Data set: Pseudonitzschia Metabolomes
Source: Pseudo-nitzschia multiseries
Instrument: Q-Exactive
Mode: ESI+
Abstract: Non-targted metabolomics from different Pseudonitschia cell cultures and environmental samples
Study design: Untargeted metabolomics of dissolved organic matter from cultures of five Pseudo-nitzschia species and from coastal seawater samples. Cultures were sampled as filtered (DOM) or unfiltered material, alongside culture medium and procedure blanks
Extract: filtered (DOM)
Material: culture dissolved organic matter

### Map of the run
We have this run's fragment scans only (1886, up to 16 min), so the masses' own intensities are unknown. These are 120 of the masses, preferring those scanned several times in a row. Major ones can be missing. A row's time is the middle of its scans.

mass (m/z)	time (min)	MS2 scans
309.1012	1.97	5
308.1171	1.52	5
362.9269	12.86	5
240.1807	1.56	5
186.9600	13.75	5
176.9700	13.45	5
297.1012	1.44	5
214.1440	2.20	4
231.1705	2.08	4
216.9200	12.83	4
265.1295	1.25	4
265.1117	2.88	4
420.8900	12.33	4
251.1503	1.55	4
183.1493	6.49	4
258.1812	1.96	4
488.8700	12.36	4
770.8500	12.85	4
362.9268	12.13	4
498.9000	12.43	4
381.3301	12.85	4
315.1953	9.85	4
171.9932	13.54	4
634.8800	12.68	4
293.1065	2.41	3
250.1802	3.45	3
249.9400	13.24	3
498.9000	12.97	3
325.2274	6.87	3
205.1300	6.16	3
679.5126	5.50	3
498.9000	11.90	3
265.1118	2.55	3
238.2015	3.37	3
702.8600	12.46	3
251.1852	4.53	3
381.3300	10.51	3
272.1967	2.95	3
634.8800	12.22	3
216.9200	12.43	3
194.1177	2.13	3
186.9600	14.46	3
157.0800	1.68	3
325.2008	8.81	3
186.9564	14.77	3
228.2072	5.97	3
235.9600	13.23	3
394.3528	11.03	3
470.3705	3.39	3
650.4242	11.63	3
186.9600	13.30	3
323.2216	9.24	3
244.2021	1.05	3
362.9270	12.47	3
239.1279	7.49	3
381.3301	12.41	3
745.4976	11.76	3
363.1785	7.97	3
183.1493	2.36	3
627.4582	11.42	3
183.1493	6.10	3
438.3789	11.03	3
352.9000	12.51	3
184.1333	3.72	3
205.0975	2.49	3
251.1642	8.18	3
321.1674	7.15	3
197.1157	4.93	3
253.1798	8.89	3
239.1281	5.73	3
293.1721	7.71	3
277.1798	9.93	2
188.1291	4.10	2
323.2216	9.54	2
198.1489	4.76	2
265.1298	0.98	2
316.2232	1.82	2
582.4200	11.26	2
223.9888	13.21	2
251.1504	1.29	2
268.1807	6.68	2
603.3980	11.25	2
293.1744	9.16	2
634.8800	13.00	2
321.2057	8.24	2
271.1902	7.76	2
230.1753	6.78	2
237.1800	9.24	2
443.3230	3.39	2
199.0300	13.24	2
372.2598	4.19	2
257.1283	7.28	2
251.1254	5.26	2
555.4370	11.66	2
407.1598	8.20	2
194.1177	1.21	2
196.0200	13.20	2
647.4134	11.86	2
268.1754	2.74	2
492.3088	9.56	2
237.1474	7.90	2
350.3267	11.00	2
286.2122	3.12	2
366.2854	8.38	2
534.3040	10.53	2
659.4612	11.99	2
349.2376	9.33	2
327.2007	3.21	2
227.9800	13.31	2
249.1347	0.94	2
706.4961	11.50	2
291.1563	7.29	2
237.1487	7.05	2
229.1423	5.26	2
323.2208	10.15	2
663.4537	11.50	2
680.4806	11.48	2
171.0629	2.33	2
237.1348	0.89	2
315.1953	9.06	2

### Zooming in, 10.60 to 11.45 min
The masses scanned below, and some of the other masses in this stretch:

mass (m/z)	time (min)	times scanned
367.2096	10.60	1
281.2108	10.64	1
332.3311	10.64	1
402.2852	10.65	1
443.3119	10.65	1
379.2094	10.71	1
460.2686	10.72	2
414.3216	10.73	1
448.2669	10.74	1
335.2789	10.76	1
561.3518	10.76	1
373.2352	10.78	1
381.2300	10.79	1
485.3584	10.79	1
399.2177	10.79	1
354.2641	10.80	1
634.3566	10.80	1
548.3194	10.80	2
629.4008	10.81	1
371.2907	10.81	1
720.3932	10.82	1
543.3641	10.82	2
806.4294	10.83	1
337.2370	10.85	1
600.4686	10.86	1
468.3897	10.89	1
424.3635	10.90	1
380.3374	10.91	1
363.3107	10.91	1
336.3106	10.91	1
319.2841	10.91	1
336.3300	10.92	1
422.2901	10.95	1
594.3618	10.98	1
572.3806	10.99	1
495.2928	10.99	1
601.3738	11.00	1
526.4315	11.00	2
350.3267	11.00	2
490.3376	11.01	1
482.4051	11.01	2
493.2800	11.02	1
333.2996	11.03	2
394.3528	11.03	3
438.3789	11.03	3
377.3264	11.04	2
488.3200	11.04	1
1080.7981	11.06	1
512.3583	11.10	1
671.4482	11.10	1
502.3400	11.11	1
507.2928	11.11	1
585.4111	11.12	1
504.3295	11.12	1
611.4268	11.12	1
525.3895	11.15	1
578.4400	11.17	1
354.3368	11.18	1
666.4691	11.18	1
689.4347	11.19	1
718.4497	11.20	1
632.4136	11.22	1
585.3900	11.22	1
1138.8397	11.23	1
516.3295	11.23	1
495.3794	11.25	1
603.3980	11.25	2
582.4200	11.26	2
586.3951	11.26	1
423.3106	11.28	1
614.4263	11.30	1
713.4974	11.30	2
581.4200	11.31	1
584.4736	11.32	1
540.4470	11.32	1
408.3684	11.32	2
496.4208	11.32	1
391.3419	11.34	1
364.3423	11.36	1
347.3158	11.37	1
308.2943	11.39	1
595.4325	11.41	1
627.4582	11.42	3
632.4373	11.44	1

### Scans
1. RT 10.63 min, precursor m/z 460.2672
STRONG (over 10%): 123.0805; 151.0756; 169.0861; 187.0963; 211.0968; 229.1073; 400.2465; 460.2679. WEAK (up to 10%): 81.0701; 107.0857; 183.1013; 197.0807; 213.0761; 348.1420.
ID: Best ion formula, uncertain: C24H39NNaO6+. This ion alone may not settle the call.
Peak assignments:
81.0701 C6H9+
123.0805 C8H11O+
151.0756 C9H11O2+
169.0861 C9H13O3+
187.0963 C9H15O4+
197.0807 C10H13O4+
211.0968 C11H15O4+
213.0761 C10H13O5+
229.1073 C11H17O5+
348.1420 C16H23NNaO6+ (C8H16 lost)
400.2465 C22H35NNaO4+ (C2H4O2 lost)
460.2679 C24H39NNaO6+ (precursor)

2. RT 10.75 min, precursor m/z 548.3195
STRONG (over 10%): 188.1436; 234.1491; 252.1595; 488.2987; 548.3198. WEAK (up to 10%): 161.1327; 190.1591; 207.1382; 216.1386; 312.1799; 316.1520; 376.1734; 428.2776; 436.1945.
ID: Likely formula C28H47NO8 ([M+Na]+, ion C28H47NNaO8+).
Peak assignments:
161.1327 C12H17+
188.1436 C13H18N+
190.1591 C13H20N+
207.1382 C13H19O2+
216.1386 C14H18NO+
234.1491 C14H20NO2+
252.1595 C14H22NO3+
312.1799 C16H26NO5+
316.1520 C16H23NNaO4+
376.1734 C18H27NNaO6+ (C10H20O2 lost)
428.2776 C24H39NNaO4+ (C4H8O4 lost)
436.1945 C20H31NNaO8+ (C8H16 lost)
488.2987 C26H43NNaO6+ (C2H4O2 lost)
548.3198 C28H47NNaO8+ (precursor)

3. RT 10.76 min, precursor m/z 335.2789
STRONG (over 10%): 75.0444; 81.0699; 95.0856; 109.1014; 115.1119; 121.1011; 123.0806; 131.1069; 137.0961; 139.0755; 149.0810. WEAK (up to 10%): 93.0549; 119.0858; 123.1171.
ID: Likely formula C18H38O5 ([M+H]+, ion C18H39O5+).
Peak assignments:
75.0444 C3H7O2+
81.0699 C6H9+
93.0549 C3H9O3+
95.0856 C7H11+
109.1014 C8H13+
115.1119 C7H15O+
119.0858 C9H11+
121.1011 C9H13+
123.0806 C8H11O+
123.1171 C9H15+
131.1069 C7H15O2+
137.0961 C9H13O+
139.0755 C8H11O2+
149.0810 C6H13O4+ (C12H26O lost)

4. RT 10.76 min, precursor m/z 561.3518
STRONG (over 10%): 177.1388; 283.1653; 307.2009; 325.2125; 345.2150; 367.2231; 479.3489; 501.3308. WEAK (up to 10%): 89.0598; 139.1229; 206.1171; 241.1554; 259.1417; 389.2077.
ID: Best ion formula, uncertain: C29H50N2NaO7+. This ion alone may not settle the call.
Peak assignments:
139.1229 C8H15N2+
177.1388 C11H17N2+
241.1554 C12H21N2O3+
259.1417 C13H20N2NaO2+
283.1653 C14H23N2O4+
307.2009 C17H27N2O3+
325.2125 C17H29N2O4+
345.2150 C18H30N2NaO3+
367.2231 C19H31N2O5+ (C10H19NaO2 lost)
479.3489 C27H47N2O5+ (C2H3NaO2 lost)
501.3308 C27H46N2NaO5+ (C2H4O2 lost)

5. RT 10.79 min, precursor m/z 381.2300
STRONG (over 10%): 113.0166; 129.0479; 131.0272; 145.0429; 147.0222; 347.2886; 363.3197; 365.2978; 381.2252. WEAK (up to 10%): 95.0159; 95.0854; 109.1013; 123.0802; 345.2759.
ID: Small ions: 123.0802 C8H11O+, 109.1013 C8H13+, 95.0854 C7H11+.

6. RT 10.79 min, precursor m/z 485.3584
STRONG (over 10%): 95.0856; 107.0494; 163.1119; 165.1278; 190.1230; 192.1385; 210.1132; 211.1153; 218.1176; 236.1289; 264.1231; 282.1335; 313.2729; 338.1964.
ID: Small ions: 165.1278 C11H17O+, 163.1119 C11H15O+, 107.0494 C7H7O+, 95.0856 C7H11+.

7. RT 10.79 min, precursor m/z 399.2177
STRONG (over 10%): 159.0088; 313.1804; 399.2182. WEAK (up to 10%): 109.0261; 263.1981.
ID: Best ion formula, uncertain: C19H36NaO5S+.
Peak assignments:
263.1981 C15H28NaO2+ (C4H8O3S lost)
313.1804 C15H30NaO3S+ (C4H6O2 lost)
399.2182 C19H36NaO5S+ (precursor)

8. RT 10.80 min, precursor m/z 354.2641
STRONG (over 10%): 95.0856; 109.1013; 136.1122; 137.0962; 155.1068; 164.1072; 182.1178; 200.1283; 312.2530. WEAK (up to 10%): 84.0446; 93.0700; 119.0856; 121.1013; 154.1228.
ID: The ion is C20H36NO4+.
Peak assignments:
84.0446 C4H6NO+
93.0700 C7H9+
95.0856 C7H11+
109.1013 C8H13+
119.0856 C9H11+
121.1013 C9H13+
136.1122 C9H14N+
137.0962 C9H13O+
154.1228 C9H16NO+
155.1068 C9H15O2+ (C11H21NO2 lost)
164.1072 C10H14NO+ (C10H22O3 lost)
182.1178 C10H16NO2+ (C10H20O2 lost)
200.1283 C10H18NO3+ (C10H18O lost)
312.2530 C18H34NO3+ (C2H2O lost)

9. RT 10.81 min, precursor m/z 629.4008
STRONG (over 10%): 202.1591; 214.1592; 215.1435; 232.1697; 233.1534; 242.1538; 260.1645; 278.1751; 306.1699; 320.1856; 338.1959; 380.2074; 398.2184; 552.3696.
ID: Candidate ion formulas, none certain: C32H57N2O10+, score 0.70. Assuming C32H57N2O10+: peaks explained: 398.2184 C20H32NO7+, 380.2074 C20H30NO6+, 338.1959 C18H28NO5+, 320.1856 C18H26NO4+, 306.1699 C17H24NO4+, 278.1751 C16H24NO3+, 260.1645 C16H22NO2+, 242.1538 C16H20NO+, 233.1534 C15H21O2+, 232.1697 C15H22NO+, 215.1435 C15H19O+, 214.1592 C15H20N+, 202.1591 C14H20N+.

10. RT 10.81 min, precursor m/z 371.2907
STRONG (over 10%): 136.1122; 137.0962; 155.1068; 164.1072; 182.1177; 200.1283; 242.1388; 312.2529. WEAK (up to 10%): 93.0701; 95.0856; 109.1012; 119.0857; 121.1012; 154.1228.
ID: The ion is C20H39N2O4+. Class: Fatty Acyls.
Peak assignments:
95.0856 C7H11+
109.1012 C8H13+
119.0857 C9H11+
121.1012 C9H13+
136.1122 C9H14N+
137.0962 C9H13O+
155.1068 C9H15O2+
164.1072 C10H14NO+
182.1177 C10H16NO2+ (C10H23NO2 lost)
200.1283 C10H18NO3+ (C10H21NO lost)
242.1388 C12H20NO4+ (C8H19N lost)
312.2529 C18H34NO3+ (C2H5NO lost)

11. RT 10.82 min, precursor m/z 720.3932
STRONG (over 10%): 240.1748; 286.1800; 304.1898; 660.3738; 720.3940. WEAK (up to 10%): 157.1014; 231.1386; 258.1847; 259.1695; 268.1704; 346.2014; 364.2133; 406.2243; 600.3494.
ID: Neutral losses: C2H4O2 to 660.3738. Small ions: 157.1014 C12H13+. Candidate ion formulas, none certain: C36H59NNaO12+, score 0.20.

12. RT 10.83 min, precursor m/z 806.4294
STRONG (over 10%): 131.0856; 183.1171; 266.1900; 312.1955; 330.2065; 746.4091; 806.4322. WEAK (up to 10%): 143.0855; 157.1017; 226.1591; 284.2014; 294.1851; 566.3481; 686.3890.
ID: Neutral losses: C2H4O2 to 746.4091. Small ions: 157.1017 C12H13+, 143.0855 C11H11+, 131.0856 C10H11+.

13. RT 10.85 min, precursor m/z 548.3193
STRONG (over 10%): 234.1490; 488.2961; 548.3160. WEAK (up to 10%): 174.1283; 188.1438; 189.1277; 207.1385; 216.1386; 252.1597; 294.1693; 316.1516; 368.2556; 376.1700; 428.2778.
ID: Neutral losses: C6H12O6 to 368.2556. Small ions: 174.1283 C12H16N+.

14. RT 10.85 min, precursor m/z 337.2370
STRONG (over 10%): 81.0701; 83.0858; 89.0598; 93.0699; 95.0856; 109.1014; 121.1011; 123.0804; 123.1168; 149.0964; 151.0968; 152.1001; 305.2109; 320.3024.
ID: Likely formula C20H32O4 ([M+H]+, ion C20H33O4+).
Peak assignments:
81.0701 C6H9+
83.0858 C6H11+
93.0699 C7H9+
95.0856 C7H11+
109.1014 C8H13+
121.1011 C9H13+
123.0804 C8H11O+
123.1168 C9H15+
149.0964 C10H13O+ (C10H20O3 lost)
151.0968 C6H15O4+ (C14H18 lost)
305.2109 C19H29O3+ (CH4O lost)

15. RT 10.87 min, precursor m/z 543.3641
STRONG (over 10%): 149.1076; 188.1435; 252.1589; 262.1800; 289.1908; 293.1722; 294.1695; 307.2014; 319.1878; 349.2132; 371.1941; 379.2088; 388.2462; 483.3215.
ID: Elutes with scan 2, and together they fit one molecule, C28H47NO8, as [M+Na]+ there and [M+NH4]+ here. The ion is then C28H51N2O8+.
Peak assignments:
149.1076 C9H13N2+
188.1435 C13H18N+
252.1589 C14H22NO3+
262.1800 C16H24NO2+
289.1908 C17H25N2O2+
294.1695 C16H24NO4+
307.2014 C17H27N2O3+
319.1878 C14H27N2O6+
371.1941 C18H29NO7+•
379.2088 C16H31N2O8+ (C12H20 lost)

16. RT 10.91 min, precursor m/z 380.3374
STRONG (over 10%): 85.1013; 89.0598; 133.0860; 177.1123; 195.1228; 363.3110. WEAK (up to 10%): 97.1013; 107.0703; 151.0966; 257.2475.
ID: [M+NH4]+ of C20H42O5; probably 3,6,9,12-Tetraoxatetracosan-1-ol, CCCCCCCCCCCCOCCOCCOCCOCCO or a near isomer.
Peak assignments:
85.1013 C6H13+
107.0703 C4H11O3+
151.0966 C6H15O4+
195.1228 C8H19O5+ (C12H27N lost)
363.3110 C20H43O5+ (NH3 lost)

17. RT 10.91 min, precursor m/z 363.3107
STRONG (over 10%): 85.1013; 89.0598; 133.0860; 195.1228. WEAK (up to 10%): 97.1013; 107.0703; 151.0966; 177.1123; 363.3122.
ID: Appears at about the same time as scan 16, and the two masses fit one molecule, C20H42O5, as [M+NH4]+ there and [M+H]+ here. That would make the ion C20H43O5+.
Peak assignments:
85.1013 C6H13+
107.0703 C4H11O3+
151.0966 C6H15O4+
195.1228 C8H19O5+ (C12H24 lost)
363.3122 C20H43O5+ (precursor)

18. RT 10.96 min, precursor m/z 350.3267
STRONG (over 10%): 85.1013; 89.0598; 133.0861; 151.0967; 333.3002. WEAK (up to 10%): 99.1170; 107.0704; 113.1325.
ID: [M+NH4]+ of C19H40O4; a weak lead is 2-[2-(2-tridecoxyethoxy)ethoxy]ethanol, CCCCCCCCCCCCCOCCOCCOCCO or something close to it.
Peak assignments:
85.1013 C6H13+
107.0704 C4H11O3+
151.0967 C6H15O4+ (C13H29N lost)
333.3002 C19H41O4+ (NH3 lost)

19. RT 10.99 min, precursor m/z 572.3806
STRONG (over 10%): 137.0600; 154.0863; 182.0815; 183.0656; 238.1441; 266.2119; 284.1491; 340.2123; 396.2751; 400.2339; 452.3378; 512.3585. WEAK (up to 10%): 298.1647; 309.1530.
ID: Likely formula C30H53NO9 ([M+H]+, ion C30H54NO9+). This ion alone may not settle the call.
Peak assignments:
137.0600 C8H9O2+
154.0863 C8H12NO2+
182.0815 C9H12NO3+
183.0656 C9H11O4+
238.1441 C13H20NO3+
266.2119 C16H28NO2+
284.1491 C14H22NO5+
298.1647 C15H24NO5+
340.2123 C18H30NO5+
396.2751 C22H38NO5+ (C8H16O4 lost)
400.2339 C20H34NO7+ (C10H20O2 lost)
452.3378 C26H46NO5+ (C4H8O4 lost)
512.3585 C28H50NO7+ (C2H4O2 lost)

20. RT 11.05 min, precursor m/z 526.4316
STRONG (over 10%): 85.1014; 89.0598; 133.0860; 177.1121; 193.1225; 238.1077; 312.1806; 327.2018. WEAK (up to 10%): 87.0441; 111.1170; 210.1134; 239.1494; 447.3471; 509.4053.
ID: Likely formula C27H56O8 ([M+NH4]+, ion C27H60NO8+).
Structure candidates for C27H56O8 [M+NH4]+, most likely first:
CCCCCCCCCCCCCOCCOCCOCCOCCOCCOCCOCCO: 0.41
CC(C)CCCCCCCCCCOCCOCCOCCOCCOCCOCCOCCO: 0.06
other: 0.53
Peak assignments:
85.1014 C6H13+
193.1225 C12H17O2+
210.1134 C11H16NO3+
327.2018 C14H31O8+ (C13H29N lost)
509.4053 C27H57O8+ (NH3 lost)

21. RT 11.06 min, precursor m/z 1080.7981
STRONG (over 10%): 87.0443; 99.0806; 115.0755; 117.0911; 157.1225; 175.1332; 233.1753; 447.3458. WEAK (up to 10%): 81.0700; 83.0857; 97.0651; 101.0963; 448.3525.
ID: Tentatively CC(O)COC(C)COC(C)COC(C)COC(C)COC(C)COC(C)COC(C)COC(C)COC(C)COC(C)COC(C)COC(C)COC(C)COC(C)COC(C)COC(C)COC(C)CO (C54H110O19, [M+NH4]+).
Structure candidates for C54H110O19 [M+NH4]+, most likely first:
CC(O)COC(C)COC(C)COC(C)COC(C)COC(C)COC(C)COC(C)COC(C)COC(C)COC(C)COC(C)COC(C)COC(C)COC(C)COC(C)COC(C)COC(C)CO: 0.64
other: 0.36
Peak assignments:
81.0700 C6H9+
87.0443 C4H7O2+
97.0651 C6H9O+
99.0806 C6H11O+
101.0963 C6H13O+
115.0755 C6H11O2+
117.0911 C6H13O2+
157.1225 C9H17O2+
175.1332 C9H19O3+
233.1753 C12H25O4+

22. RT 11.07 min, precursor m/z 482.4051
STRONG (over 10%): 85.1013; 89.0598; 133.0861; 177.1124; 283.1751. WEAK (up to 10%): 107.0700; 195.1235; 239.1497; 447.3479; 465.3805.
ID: Likely formula C25H52O7 ([M+NH4]+, ion C25H56NO7+).
Structure candidates for C25H52O7 [M+NH4]+, most likely first:
CCCCCCCCCCCCCOCCOCCOCCOCCOCCOCCO: 0.27
CCCCCCCCCCCC(C)OCCOCCOCCOCCOCCOCCO (in silico): 0.08
other: 0.65
Peak assignments:
85.1013 C6H13+
283.1751 C12H27O7+ (C13H29N lost)
465.3805 C25H53O7+ (NH3 lost)

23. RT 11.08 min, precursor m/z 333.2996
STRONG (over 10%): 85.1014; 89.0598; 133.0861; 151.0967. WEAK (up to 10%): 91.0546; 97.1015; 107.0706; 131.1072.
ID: Comes out with scan 18, and the two masses fit one molecule, C19H40O4, as [M+NH4]+ there and [M+H]+ here. [M+H]+ of C19H40O4; a weak lead is 2-[2-(2-tridecoxyethoxy)ethoxy]ethanol, CCCCCCCCCCCCCOCCOCCOCCO or something close to it.
Peak assignments:
85.1014 C6H13+
151.0967 C6H15O4+ (C13H26 lost)

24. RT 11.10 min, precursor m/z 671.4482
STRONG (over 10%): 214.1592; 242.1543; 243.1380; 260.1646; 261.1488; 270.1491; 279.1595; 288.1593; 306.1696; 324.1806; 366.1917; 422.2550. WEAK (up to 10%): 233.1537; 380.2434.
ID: Candidate ion formulas, none certain: C35H63N2O10+, score 0.65. Assuming C35H63N2O10+: assigned product ions: 422.2550 C23H36NO6+, 380.2434 C21H34NO5+, 366.1917 C19H28NO6+, 324.1806 C17H26NO5+, 306.1696 C17H24NO4+, 288.1593 C17H22NO3+, 279.1595 C16H23O4+, 270.1491 C17H20NO2+, 261.1488 C16H21O3+, 260.1646 C16H22NO2+, 243.1380 C16H19O2+, 242.1543 C16H20NO+, 233.1537 C15H21O2+, 214.1592 C15H20N+.

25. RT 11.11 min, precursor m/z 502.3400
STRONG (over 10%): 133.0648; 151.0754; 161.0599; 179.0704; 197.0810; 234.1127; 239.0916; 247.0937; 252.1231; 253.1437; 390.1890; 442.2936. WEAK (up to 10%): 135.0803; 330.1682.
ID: Small ions: 135.0803 C9H11O+.

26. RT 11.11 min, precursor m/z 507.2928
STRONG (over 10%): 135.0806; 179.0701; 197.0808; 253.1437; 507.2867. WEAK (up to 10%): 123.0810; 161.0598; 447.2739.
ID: Candidate ion formulas, none certain: C26H44NaO8+, score 0.58. If right, neutral C26H44O8, [M+Na]+. Assuming C26H44NaO8+: assigned ions: 447.2739 C26H39O6+, 253.1437 C14H21O4+, 197.0808 C10H13O4+, 179.0701 C10H11O3+, 161.0598 C10H9O2+, 135.0806 C9H11O+, 123.0810 C8H11O+.

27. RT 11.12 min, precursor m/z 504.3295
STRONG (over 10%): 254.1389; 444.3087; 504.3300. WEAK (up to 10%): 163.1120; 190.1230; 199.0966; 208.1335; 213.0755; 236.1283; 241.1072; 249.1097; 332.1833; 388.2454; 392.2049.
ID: Best ion formula, uncertain: C27H47NNaO6+.
Peak assignments:
163.1120 C11H15O+
190.1230 C12H16NO+
199.0966 C10H15O4+
208.1335 C12H18NO2+
213.0755 C10H13O5+
236.1283 C13H18NO3+
241.1072 C12H17O5+
249.1097 C12H18NaO4+
254.1389 C13H20NO4+
332.1833 C17H27NNaO4+ (C10H20O2 lost)
388.2454 C21H35NNaO4+ (C6H12O2 lost)
392.2049 C19H31NNaO6+ (C8H16 lost)
444.3087 C25H43NNaO4+ (C2H4O2 lost)
504.3300 C27H47NNaO6+ (precursor)

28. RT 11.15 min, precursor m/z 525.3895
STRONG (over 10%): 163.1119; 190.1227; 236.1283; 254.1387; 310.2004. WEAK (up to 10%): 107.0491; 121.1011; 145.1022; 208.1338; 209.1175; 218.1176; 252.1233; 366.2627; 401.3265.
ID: Best ion formula, uncertain: C29H53N2O6+.
Peak assignments:
163.1119 C11H15O+
190.1227 C12H16NO+
208.1338 C12H18NO2+
209.1175 C12H17O3+
218.1176 C13H16NO2+
236.1283 C13H18NO3+
254.1387 C13H20NO4+

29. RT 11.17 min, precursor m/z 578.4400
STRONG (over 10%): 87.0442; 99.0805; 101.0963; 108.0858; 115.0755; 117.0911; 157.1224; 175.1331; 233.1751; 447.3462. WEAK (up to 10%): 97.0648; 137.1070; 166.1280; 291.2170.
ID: Small ions: 157.1224 C9H17O2+, 137.1070 C8H13N2+, 117.0911 C6H13O2+, 115.0755 C6H11O2+, 101.0963 C6H13O+, 99.0805 C6H11O+, 97.0648 C6H9O+, 87.0442 C4H7O2+. Candidate ion formulas, none certain: C34H60NO6+, score 0.15.

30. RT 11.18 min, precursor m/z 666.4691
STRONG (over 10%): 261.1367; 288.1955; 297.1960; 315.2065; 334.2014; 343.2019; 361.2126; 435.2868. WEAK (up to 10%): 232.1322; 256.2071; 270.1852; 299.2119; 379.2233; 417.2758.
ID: Candidate ion formulas, none certain: C36H64N3O8+, score 0.76. Assuming C36H64N3O8+: assigned ions: 435.2868 C24H39N2O5+, 417.2758 C24H37N2O4+, 379.2233 C20H31N2O5+, 361.2126 C20H29N2O4+, 343.2019 C20H27N2O3+, 334.2014 C19H28NO4+, 315.2065 C19H27N2O2+, 299.2119 C19H27N2O+, 297.1960 C19H25N2O+, 288.1955 C18H26NO2+, 270.1852 C18H24NO+.

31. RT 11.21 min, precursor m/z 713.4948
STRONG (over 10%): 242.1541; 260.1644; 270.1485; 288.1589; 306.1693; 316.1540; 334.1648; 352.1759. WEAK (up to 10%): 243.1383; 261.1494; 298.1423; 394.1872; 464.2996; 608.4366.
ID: Candidate ion formulas, none certain: C38H69N2O10+, score 0.28.

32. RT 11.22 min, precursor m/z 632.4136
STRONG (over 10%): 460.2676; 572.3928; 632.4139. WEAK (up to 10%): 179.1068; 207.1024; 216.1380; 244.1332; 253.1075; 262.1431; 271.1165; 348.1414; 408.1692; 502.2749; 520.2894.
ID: Best ion formula, uncertain: C34H59NNaO8+.
Peak assignments:
179.1068 C11H15O2+
207.1024 C12H15O3+
253.1075 C13H17O5+
271.1165 C11H20NaO6+
348.1414 C16H23NNaO6+
460.2676 C24H39NNaO6+ (C10H20O2 lost)
520.2894 C26H43NNaO8+ (C8H16 lost)
572.3928 C32H55NNaO6+ (C2H4O2 lost)
632.4139 C34H59NNaO8+ (precursor)

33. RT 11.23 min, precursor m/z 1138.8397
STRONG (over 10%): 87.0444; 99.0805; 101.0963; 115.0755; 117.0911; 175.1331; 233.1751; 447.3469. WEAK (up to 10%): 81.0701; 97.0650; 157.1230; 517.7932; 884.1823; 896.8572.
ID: Tentatively CC(O)COC(C)COC(C)COC(C)COC(C)COC(C)COC(C)COC(C)COC(C)COC(C)COC(C)COC(C)COC(C)COC(C)COC(C)COC(C)COC(C)COC(C)COC(C)CO (C57H116O20, [M+NH4]+).
Structure candidates for C57H116O20 [M+NH4]+, most likely first:
CC(O)COC(C)COC(C)COC(C)COC(C)COC(C)COC(C)COC(C)COC(C)COC(C)COC(C)COC(C)COC(C)COC(C)COC(C)COC(C)COC(C)COC(C)COC(C)CO: 0.62
other: 0.38
Peak assignments:
81.0701 C6H9+
87.0444 C4H7O2+
97.0650 C6H9O+
99.0805 C6H11O+
101.0963 C6H13O+
115.0755 C6H11O2+
117.0911 C6H13O2+
157.1230 C9H17O2+
175.1331 C9H19O3+
233.1751 C12H25O4+
447.3469 C28H47O4+

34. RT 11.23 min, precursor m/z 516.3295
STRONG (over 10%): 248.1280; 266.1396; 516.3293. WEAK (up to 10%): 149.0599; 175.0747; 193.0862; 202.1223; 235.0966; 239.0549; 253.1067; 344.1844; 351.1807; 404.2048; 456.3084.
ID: Best ion formula, uncertain: C28H47NNaO6+. This ion alone may not settle the call.
Peak assignments:
149.0599 C9H9O2+
175.0747 C11H11O2+
193.0862 C11H13O3+
202.1223 C13H16NO+
235.0966 C13H15O4+
239.0549 C11H11O6+
248.1280 C14H18NO3+
253.1067 C13H17O5+
266.1396 C14H20NO4+
344.1844 C18H27NNaO4+ (C10H20O2 lost)
351.1807 C19H27O6+ (C9H20NNa lost)
404.2048 C20H31NNaO6+ (C8H16 lost)
456.3084 C26H43NNaO4+ (C2H4O2 lost)
516.3293 C28H47NNaO6+ (precursor)

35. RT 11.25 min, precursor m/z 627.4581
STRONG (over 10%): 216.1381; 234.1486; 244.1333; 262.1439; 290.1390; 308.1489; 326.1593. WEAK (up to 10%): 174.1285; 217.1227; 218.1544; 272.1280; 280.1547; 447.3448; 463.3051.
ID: Candidate ion formulas, none certain: C34H63N2O8+, score 0.65. Assuming C34H63N2O8+: peaks explained: 326.1593 C16H24NO6+, 308.1489 C16H22NO5+, 290.1390 C16H20NO4+, 280.1547 C15H22NO4+, 272.1280 C16H18NO3+, 262.1439 C15H20NO3+, 244.1333 C15H18NO2+, 234.1486 C14H20NO2+, 218.1544 C14H20NO+, 216.1381 C14H18NO+.

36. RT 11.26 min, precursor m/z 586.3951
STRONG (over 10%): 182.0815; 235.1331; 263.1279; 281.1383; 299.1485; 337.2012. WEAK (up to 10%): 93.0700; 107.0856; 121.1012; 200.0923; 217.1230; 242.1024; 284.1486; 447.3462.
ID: Best ion formula, uncertain: C31H56NO9+.
Peak assignments:
93.0700 C7H9+
107.0856 C8H11+
121.1012 C9H13+
182.0815 C9H12NO3+
200.0923 C9H14NO4+
217.1230 C14H17O2+
235.1331 C14H19O3+
263.1279 C15H19O4+
281.1383 C15H21O5+
284.1486 C14H22NO5+
299.1485 C15H23O6+
337.2012 C19H29O5+

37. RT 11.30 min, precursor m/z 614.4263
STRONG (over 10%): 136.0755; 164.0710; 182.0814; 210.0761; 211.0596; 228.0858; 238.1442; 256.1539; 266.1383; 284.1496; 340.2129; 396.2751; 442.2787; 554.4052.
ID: Likely formula C33H59NO9 ([M+H]+, ion C33H60NO9+).
Peak assignments:
136.0755 C8H10NO+
164.0710 C9H10NO2+
182.0814 C9H12NO3+
210.0761 C10H12NO4+
211.0596 C10H11O5+
238.1442 C13H20NO3+
256.1539 C13H22NO4+
266.1383 C14H20NO4+
284.1496 C14H22NO5+
340.2129 C18H30NO5+
396.2751 C22H38NO5+
554.4052 C31H56NO7+ (C2H4O2 lost)

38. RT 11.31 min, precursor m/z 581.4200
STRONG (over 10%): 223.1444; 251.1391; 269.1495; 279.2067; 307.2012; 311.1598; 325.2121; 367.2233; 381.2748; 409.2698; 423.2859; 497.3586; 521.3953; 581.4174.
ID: No confident match or formula.

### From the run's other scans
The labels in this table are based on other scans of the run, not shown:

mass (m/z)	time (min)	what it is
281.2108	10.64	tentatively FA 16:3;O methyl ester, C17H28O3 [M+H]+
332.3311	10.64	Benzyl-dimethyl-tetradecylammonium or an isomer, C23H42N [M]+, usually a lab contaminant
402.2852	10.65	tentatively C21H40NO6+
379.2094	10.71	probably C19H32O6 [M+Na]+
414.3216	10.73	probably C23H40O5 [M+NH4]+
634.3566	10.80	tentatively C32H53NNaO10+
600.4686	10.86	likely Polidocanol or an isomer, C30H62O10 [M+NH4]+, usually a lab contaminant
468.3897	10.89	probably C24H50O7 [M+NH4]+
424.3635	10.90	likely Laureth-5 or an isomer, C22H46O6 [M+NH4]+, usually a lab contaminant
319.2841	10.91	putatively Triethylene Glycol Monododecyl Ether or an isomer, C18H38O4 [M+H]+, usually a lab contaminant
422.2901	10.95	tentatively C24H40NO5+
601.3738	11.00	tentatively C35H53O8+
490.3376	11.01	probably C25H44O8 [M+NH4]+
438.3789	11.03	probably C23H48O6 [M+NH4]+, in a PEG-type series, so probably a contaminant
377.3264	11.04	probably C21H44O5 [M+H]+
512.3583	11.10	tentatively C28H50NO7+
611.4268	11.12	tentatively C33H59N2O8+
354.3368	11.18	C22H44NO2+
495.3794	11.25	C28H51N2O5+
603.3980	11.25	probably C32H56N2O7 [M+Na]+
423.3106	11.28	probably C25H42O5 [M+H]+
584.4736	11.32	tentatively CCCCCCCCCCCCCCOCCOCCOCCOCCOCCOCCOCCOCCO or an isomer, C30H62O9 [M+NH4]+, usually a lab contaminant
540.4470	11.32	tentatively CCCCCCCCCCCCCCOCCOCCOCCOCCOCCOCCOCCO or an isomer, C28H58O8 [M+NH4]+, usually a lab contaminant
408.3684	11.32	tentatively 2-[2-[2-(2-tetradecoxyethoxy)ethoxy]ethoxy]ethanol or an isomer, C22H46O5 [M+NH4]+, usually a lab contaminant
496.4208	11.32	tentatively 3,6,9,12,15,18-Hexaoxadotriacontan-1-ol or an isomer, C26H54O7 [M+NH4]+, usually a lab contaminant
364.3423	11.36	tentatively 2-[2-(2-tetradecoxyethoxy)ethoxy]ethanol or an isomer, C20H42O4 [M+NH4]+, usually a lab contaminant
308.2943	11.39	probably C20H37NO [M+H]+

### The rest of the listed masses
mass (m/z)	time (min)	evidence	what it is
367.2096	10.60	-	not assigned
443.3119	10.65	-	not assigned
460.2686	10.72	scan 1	tentatively C24H39NNaO6+
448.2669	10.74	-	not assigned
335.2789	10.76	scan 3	probably C18H38O5 [M+H]+
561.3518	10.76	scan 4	tentatively C29H50N2NaO7+
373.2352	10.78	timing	probably [M+K]+ of the molecule that gives 335.2789 (C18H38O5)
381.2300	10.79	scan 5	not assigned
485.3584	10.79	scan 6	not assigned
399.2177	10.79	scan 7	tentatively C19H36NaO5S+
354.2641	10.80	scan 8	C20H36NO4+
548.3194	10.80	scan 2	probably C28H47NO8 [M+Na]+
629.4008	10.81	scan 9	not assigned
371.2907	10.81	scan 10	C20H39N2O4+
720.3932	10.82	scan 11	not assigned
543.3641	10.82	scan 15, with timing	probably [M+NH4]+ of the molecule that gives 548.3194 (C28H47NO8)
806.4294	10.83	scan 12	not assigned
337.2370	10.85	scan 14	probably C20H32O4 [M+H]+
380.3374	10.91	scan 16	likely 3,6,9,12-Tetraoxatetracosan-1-ol or an isomer, C20H42O5 [M+NH4]+, usually a lab contaminant
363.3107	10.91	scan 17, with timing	probably [M+H]+ of the molecule that gives 380.3374 (likely 3,6,9,12-Tetraoxatetracosan-1-ol or an isomer), usually a lab contaminant
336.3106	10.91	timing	probably [M+NH4]+ of the molecule that gives 319.2841 (putatively Triethylene Glycol Monododecyl Ether or an isomer), usually a lab contaminant
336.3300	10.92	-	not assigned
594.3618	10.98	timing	probably [M+Na]+ of the molecule that gives 572.3806 (C30H53NO9)
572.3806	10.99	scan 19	probably C30H53NO9 [M+H]+
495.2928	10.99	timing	probably [M+Na]+ of the molecule that gives 490.3376 (C25H44O8)
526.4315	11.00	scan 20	probably C27H56O8 [M+NH4]+, in a PEG-type series, so probably a contaminant
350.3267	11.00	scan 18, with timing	probably [M+NH4]+ of the molecule that gives 333.2996 (tentatively 2-[2-(2-tridecoxyethoxy)ethoxy]ethanol or an isomer), usually a lab contaminant
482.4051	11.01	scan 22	probably C25H52O7 [M+NH4]+, in a PEG-type series, so probably a contaminant
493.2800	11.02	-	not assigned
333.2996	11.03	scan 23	tentatively 2-[2-(2-tridecoxyethoxy)ethoxy]ethanol or an isomer, C19H40O4 [M+H]+, usually a lab contaminant
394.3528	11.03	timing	probably [M+NH4]+ of the molecule that gives 377.3264 (C21H44O5)
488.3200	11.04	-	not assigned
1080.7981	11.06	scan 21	tentatively CC(O)COC(C)COC(C)COC(C)COC(C)COC(C)COC(C)COC(C)COC(C)COC(C)COC(C)COC(C)COC(C)COC(C)COC(C)COC(C)COC(C)COC(C)CO, C54H110O19 [M+NH4]+, usually a lab contaminant
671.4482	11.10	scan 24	not assigned
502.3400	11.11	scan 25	not assigned
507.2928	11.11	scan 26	not assigned
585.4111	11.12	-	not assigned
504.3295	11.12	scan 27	tentatively C27H47NNaO6+
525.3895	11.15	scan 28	tentatively C29H53N2O6+
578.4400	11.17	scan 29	not assigned
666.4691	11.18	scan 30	not assigned
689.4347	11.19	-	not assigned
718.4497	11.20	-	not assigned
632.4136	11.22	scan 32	tentatively C34H59NNaO8+
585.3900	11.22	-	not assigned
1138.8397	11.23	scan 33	tentatively CC(O)COC(C)COC(C)COC(C)COC(C)COC(C)COC(C)COC(C)COC(C)COC(C)COC(C)COC(C)COC(C)COC(C)COC(C)COC(C)COC(C)COC(C)COC(C)CO, C57H116O20 [M+NH4]+, usually a lab contaminant
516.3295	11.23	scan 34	tentatively C28H47NNaO6+
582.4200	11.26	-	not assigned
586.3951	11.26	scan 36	tentatively C31H56NO9+
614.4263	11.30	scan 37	probably C33H59NO9 [M+H]+
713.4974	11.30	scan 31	not assigned
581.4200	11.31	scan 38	not assigned
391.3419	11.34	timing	probably [M+H]+ of the molecule that gives 408.3684 (C22H46O5), usually a lab contaminant
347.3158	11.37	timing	probably [M+H]+ of the molecule that gives 364.3423 (tentatively 2-[2-(2-tetradecoxyethoxy)ethoxy]ethanol or an isomer), usually a lab contaminant
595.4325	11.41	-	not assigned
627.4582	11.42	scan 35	not assigned
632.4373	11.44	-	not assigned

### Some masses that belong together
- At 10.76 min, 2 masses probably come from one molecule, C18H38O5: 335.2789 [M+H]+ and 373.2352 [M+K]+.
- At 10.80 min, 2 masses probably come from one molecule, C28H47NO8: 548.3194 [M+Na]+ and 543.3641 [M+NH4]+.
- At 10.91 min, 2 masses probably come from one molecule, likely 3,6,9,12-Tetraoxatetracosan-1-ol or an isomer (C20H42O5), usually a lab contaminant: 380.3374 [M+NH4]+ and 363.3107 [M+H]+.
- At 10.91 min, 2 masses probably come from one molecule, putatively Triethylene Glycol Monododecyl Ether or an isomer (C18H38O4), usually a lab contaminant: 319.2841 [M+H]+ and 336.3106 [M+NH4]+.
- At 10.99 min, 2 masses probably come from one molecule, C30H53NO9: 572.3806 [M+H]+ and 594.3618 [M+Na]+.
- At 11.01 min, 2 masses probably come from one molecule, C25H44O8: 490.3376 [M+NH4]+ and 495.2928 [M+Na]+.
- At 11.03 min, 2 masses probably come from one molecule, tentatively 2-[2-(2-tridecoxyethoxy)ethoxy]ethanol or an isomer (C19H40O4), usually a lab contaminant: 333.2996 [M+H]+ and 350.3267 [M+NH4]+.
- At 11.04 min, 2 masses probably come from one molecule, C21H44O5: 377.3264 [M+H]+ and 394.3528 [M+NH4]+.
- At 11.32 min, 2 masses probably come from one molecule, tentatively 2-[2-[2-(2-tetradecoxyethoxy)ethoxy]ethoxy]ethanol or an isomer (C22H46O5), usually a lab contaminant: 408.3684 [M+NH4]+ and 391.3419 [M+H]+.
- At 11.36 min, 2 masses probably come from one molecule, tentatively 2-[2-(2-tetradecoxyethoxy)ethoxy]ethanol or an isomer (C20H42O4), usually a lab contaminant: 364.3423 [M+NH4]+ and 347.3158 [M+H]+.